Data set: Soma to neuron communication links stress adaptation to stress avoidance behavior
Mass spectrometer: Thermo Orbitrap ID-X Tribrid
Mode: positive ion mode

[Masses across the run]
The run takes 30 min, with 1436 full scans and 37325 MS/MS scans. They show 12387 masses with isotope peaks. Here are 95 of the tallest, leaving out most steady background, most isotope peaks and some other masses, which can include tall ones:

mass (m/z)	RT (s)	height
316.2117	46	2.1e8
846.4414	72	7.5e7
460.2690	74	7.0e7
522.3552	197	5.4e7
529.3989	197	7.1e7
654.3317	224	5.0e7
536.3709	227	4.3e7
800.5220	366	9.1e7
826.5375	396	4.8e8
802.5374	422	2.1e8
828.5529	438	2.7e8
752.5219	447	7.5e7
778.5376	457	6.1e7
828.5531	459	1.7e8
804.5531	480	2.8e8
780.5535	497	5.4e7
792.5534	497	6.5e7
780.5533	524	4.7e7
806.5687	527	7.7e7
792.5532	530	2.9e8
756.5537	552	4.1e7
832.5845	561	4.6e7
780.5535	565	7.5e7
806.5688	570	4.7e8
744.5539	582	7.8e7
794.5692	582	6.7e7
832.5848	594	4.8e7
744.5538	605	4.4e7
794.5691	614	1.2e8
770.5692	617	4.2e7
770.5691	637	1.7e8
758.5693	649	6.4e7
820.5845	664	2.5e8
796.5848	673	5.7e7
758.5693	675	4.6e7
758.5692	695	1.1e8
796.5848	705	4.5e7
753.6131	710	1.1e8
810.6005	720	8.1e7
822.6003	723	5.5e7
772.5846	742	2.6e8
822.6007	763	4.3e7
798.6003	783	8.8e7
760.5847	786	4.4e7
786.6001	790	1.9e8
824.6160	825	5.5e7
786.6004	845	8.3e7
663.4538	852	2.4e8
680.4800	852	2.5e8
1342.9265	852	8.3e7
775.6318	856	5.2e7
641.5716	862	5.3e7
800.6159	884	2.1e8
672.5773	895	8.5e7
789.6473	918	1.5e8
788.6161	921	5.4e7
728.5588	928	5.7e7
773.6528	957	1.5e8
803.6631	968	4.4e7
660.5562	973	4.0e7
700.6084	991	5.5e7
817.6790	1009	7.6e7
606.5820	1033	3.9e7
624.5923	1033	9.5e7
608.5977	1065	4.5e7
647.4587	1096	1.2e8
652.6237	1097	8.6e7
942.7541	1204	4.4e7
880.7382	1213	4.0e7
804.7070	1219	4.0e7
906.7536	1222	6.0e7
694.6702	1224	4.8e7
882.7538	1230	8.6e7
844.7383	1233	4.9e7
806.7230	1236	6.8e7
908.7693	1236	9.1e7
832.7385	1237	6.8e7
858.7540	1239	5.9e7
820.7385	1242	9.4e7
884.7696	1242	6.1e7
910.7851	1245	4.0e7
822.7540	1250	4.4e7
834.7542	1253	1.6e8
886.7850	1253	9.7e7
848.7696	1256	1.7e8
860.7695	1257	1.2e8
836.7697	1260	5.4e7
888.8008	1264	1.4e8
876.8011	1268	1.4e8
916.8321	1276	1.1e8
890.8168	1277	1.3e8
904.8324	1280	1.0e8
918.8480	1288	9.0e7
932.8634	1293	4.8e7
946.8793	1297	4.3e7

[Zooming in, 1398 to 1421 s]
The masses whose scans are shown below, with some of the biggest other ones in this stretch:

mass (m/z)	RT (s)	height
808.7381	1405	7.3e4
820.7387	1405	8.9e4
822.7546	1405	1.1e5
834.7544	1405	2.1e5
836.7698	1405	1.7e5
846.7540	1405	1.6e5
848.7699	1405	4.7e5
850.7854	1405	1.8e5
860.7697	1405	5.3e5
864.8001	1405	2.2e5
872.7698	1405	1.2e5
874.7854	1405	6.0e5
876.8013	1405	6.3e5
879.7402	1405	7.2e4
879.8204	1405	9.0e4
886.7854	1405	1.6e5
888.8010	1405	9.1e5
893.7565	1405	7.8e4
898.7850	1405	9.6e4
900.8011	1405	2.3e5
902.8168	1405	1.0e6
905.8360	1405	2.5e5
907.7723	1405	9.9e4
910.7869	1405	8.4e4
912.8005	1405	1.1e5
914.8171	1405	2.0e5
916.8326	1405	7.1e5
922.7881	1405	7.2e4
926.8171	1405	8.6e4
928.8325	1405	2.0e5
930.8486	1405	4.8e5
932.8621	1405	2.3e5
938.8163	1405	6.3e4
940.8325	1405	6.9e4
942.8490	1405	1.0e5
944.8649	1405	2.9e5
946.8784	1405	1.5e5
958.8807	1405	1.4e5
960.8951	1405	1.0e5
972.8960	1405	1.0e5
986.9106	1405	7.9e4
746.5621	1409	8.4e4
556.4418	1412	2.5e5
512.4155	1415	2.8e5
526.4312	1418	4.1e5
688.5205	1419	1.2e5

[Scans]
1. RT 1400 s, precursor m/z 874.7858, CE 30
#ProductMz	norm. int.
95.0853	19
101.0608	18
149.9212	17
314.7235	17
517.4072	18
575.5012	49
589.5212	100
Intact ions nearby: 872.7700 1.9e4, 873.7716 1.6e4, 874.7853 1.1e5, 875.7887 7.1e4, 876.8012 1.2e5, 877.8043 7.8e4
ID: Level 3: TG 52:3 | C55H100O6 | [M+NH4]+.
Fragment ions: 575.5012 = C37H67O4+; 95.0853 = C7H11+

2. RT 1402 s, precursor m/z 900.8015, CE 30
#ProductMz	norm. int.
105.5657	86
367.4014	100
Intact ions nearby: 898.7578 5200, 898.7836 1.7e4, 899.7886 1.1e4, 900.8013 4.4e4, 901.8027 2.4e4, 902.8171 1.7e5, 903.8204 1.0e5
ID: Composition C57H106NO6+; not identified further. This scan alone may not settle the call. Some main peaks are unassigned, so the spectrum may be mixed.

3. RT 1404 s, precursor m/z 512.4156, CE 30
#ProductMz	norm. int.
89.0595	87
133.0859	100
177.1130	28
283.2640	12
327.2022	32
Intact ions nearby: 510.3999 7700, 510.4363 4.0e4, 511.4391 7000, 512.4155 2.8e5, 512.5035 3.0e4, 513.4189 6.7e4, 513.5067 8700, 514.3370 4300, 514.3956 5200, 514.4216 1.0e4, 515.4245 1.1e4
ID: C26H58NO8+; most likely C26H54O8 as [M+NH4]+. No structure assigned. Class: Organooxygen compounds.
Fragment ions: 133.0859 = C6H13O3+; 89.0595 = C4H9O2+

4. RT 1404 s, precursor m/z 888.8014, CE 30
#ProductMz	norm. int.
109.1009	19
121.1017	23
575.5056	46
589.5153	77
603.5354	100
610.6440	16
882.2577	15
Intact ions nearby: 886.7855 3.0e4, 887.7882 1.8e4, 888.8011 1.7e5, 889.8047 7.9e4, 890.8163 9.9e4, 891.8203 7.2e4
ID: triacylglycerol; TG 53:3; C56H102O6; [M+NH4]+.
Fragment ions: 121.1017 = C9H13+; 109.1009 = C8H13+

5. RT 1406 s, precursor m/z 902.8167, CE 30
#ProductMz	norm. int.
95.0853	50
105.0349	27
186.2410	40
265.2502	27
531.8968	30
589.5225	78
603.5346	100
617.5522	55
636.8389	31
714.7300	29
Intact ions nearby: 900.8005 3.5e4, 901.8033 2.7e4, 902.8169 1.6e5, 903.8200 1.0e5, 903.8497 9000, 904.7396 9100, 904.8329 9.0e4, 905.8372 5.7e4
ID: triacylglycerol; TG 54:3; C57H104O6; [M+NH4]+. Sum composition; the individual chains are not resolved.
Fragment ions: 603.5346 = C39H71O4+; 95.0853 = C7H11+

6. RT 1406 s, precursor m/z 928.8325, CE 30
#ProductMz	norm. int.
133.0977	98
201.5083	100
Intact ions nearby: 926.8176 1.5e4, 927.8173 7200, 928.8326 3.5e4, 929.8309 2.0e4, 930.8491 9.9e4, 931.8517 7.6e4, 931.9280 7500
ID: Best ion formula, uncertain: C59H110NO6+. This scan alone may not settle the call. Some main peaks are unassigned, so the spectrum may be mixed.

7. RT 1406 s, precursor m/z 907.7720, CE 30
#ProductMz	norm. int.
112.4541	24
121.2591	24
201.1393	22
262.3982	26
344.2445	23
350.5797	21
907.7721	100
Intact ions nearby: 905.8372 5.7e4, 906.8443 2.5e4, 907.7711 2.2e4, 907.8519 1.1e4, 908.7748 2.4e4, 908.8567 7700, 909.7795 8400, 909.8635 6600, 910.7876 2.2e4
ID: Elutes with scan 5, and together they fit one molecule, C57H104O6, as [M+NH4]+ there and [M+Na]+ here. The ion is then C57H104NaO6+.

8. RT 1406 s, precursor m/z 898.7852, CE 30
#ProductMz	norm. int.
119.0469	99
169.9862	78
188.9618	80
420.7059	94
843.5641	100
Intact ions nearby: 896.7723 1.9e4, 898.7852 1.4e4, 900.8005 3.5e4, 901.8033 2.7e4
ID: Best ion formula, uncertain: C55H105NNaO6+. This ion alone may not settle the call. Some main peaks are unassigned, so the spectrum may be mixed.

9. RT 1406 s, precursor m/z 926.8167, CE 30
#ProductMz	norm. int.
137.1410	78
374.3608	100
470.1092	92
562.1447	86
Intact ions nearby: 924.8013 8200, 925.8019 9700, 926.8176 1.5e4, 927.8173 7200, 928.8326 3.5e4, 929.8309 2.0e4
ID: Best ion formula, uncertain: C59H108NO6+.

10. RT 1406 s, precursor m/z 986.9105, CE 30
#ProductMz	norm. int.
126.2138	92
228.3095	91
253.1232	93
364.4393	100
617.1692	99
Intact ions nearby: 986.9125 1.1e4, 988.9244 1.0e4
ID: Best ion formula, uncertain: C63H120NO6+. Some main peaks are unassigned, so the spectrum may be mixed.

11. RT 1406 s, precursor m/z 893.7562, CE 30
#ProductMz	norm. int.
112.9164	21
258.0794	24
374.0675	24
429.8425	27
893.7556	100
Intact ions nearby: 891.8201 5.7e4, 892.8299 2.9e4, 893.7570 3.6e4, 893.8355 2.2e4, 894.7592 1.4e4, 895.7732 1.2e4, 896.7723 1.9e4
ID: Comes out with scan 4, and the two masses fit one molecule, C56H102O6, as [M+NH4]+ there and [M+Na]+ here. So this ion is probably C56H102NaO6+.

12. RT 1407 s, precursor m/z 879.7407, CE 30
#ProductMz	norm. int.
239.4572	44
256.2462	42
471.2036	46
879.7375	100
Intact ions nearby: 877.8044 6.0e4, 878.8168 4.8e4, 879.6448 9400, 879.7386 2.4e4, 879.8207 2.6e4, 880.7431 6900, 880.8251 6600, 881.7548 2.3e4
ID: Elutes with scan 1, and together they fit one molecule, C55H100O6, as [M+NH4]+ there and [M+Na]+ here. That would make the ion C55H100NaO6+.

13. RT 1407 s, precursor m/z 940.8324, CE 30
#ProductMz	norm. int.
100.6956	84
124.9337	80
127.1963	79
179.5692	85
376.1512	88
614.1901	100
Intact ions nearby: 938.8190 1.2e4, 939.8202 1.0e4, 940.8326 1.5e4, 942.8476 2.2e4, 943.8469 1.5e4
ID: Best ion formula, uncertain: C60H110NO6+. Some main peaks are unassigned, so the spectrum may be mixed.

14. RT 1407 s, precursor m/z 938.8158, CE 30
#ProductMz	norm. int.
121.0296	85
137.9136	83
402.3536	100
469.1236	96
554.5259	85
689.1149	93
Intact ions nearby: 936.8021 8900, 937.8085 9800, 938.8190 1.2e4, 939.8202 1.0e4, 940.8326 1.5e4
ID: Best ion formula, uncertain: C58H109NNaO6+. This ion alone may not settle the call. Some main peaks are unassigned, so the spectrum may be mixed.

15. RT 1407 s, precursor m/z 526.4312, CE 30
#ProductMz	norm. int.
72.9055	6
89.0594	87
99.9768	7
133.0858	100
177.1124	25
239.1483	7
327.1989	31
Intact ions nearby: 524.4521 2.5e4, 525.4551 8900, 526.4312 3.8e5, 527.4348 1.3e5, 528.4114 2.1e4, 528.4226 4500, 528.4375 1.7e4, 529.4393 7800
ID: C27H60NO8+; most likely C27H56O8 as [M+NH4]+. No structure assigned. Class: Organooxygen compounds.
Possible structures for C27H56O8 [M+NH4]+ (probability): CCCCCCCCCCCCCOCCOCCOCCOCCOCCOCCOCCO, p=0.19; CCCCCCCCCCCC(C)OCCOCCOCCOCCOCCOCCOCCO (in silico), p=0.10; something else, p=0.71
Fragment ions: 239.1483 = C10H23O6+

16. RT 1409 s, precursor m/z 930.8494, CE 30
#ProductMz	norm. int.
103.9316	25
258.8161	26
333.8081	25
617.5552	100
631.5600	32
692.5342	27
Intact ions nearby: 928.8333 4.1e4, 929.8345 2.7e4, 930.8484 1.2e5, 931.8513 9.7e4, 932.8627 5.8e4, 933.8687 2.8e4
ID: Best ion formula, uncertain: C59H112NO6+.

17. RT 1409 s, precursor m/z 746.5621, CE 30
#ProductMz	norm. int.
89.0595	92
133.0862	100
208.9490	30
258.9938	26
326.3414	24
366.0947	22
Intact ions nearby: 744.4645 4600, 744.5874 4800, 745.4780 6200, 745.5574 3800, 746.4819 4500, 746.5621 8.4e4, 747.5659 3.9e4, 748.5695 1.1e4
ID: Best ion formula, uncertain: C37H80NO13+.
Fragment ions: 326.3414 = C21H44NO+; 133.0862 = C6H13O3+; 89.0595 = C4H9O2+

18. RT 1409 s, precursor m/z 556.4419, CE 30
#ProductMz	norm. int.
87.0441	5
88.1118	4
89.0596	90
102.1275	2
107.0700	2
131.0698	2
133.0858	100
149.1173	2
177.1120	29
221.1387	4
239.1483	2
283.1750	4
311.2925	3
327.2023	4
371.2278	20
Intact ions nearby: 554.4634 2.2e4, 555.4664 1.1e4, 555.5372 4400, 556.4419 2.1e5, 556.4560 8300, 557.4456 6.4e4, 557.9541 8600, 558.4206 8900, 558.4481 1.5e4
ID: Tentatively Octaethylene glycol monododecyl ether, CCCCCCCCCCCCOCCOCCOCCOCCOCCOCCOCCOCCO or a related isomer (C28H58O9, [M+NH4]+). Class: Organooxygen compounds.
Fragment ions: 371.2278 = C16H35O9+; 177.1120 = C8H17O4+; 133.0858 = C6H13O3+; 89.0596 = C4H9O2+; 87.0441 = C4H7O2+

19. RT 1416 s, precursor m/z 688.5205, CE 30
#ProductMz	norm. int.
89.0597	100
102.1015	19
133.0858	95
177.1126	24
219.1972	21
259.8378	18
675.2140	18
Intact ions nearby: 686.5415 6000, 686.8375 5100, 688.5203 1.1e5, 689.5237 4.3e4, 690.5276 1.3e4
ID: Composition C34H74NO12+; not identified further. Class: Organooxygen compounds.
Fragment ions: 219.1972 = C15H25N+•; 177.1126 = C8H17O4+; 133.0858 = C6H13O3+; 89.0597 = C4H9O2+

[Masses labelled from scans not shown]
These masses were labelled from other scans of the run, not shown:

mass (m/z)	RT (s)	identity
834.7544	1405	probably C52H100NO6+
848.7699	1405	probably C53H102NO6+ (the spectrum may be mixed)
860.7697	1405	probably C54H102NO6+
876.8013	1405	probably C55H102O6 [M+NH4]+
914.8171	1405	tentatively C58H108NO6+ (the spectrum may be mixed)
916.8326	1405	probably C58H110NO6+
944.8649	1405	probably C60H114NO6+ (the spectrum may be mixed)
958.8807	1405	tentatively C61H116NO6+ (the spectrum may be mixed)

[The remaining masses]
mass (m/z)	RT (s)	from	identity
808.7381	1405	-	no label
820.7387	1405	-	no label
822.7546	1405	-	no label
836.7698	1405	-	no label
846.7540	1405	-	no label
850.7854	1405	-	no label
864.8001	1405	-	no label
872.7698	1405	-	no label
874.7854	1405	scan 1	TG 52:3, C55H100O6 [M+NH4]+
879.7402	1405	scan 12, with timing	probably [M+Na]+ of the molecule that gives 874.7854 (TG 52:3)
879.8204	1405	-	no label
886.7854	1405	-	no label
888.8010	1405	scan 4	TG 53:3, C56H102O6 [M+NH4]+
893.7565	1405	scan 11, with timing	probably [M+Na]+ of the molecule that gives 888.8010 (TG 53:3)
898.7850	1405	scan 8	tentatively C55H105NNaO6+ (the spectrum may be mixed)
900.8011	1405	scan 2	probably C57H106NO6+ (the spectrum may be mixed)
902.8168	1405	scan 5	TG 54:3, C57H104O6 [M+NH4]+
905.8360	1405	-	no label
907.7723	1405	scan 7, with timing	probably [M+Na]+ of the molecule that gives 902.8168 (TG 54:3)
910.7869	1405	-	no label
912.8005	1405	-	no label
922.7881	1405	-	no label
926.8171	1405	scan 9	tentatively C59H108NO6+
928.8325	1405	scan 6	tentatively C59H110NO6+ (the spectrum may be mixed)
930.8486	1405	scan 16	tentatively C59H112NO6+
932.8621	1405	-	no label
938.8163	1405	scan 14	tentatively C58H109NNaO6+ (the spectrum may be mixed)
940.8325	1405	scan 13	tentatively C60H110NO6+ (the spectrum may be mixed)
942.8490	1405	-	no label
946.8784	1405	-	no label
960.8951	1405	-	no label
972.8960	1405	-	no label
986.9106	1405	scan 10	tentatively C63H120NO6+ (the spectrum may be mixed)
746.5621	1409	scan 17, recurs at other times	tentatively C37H80NO13+ (perhaps background, or a peak's tail)
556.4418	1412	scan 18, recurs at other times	tentatively Octaethylene glycol monododecyl ether or an isomer, C28H58O9 [M+NH4]+, usually a lab contaminant (perhaps background, or a peak's tail)
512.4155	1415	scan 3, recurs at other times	probably C26H54O8 [M+NH4]+ (perhaps background, or a peak's tail)
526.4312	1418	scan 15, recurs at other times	probably C27H56O8 [M+NH4]+ (perhaps background, or a peak's tail)
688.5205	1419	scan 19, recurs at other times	C34H74NO12+ (perhaps background, or a peak's tail)

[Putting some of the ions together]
- At 1405 s, 2 masses probably come from one molecule, TG 54:3 (C57H104O6): 902.8168 [M+NH4]+ and 907.7723 [M+Na]+.
- At 1405 s, 2 masses probably come from one molecule, TG 53:3 (C56H102O6): 888.8010 [M+NH4]+ and 893.7565 [M+Na]+.
- At 1405 s, 2 masses probably come from one molecule, TG 52:3 (C55H100O6): 874.7854 [M+NH4]+ and 879.7402 [M+Na]+.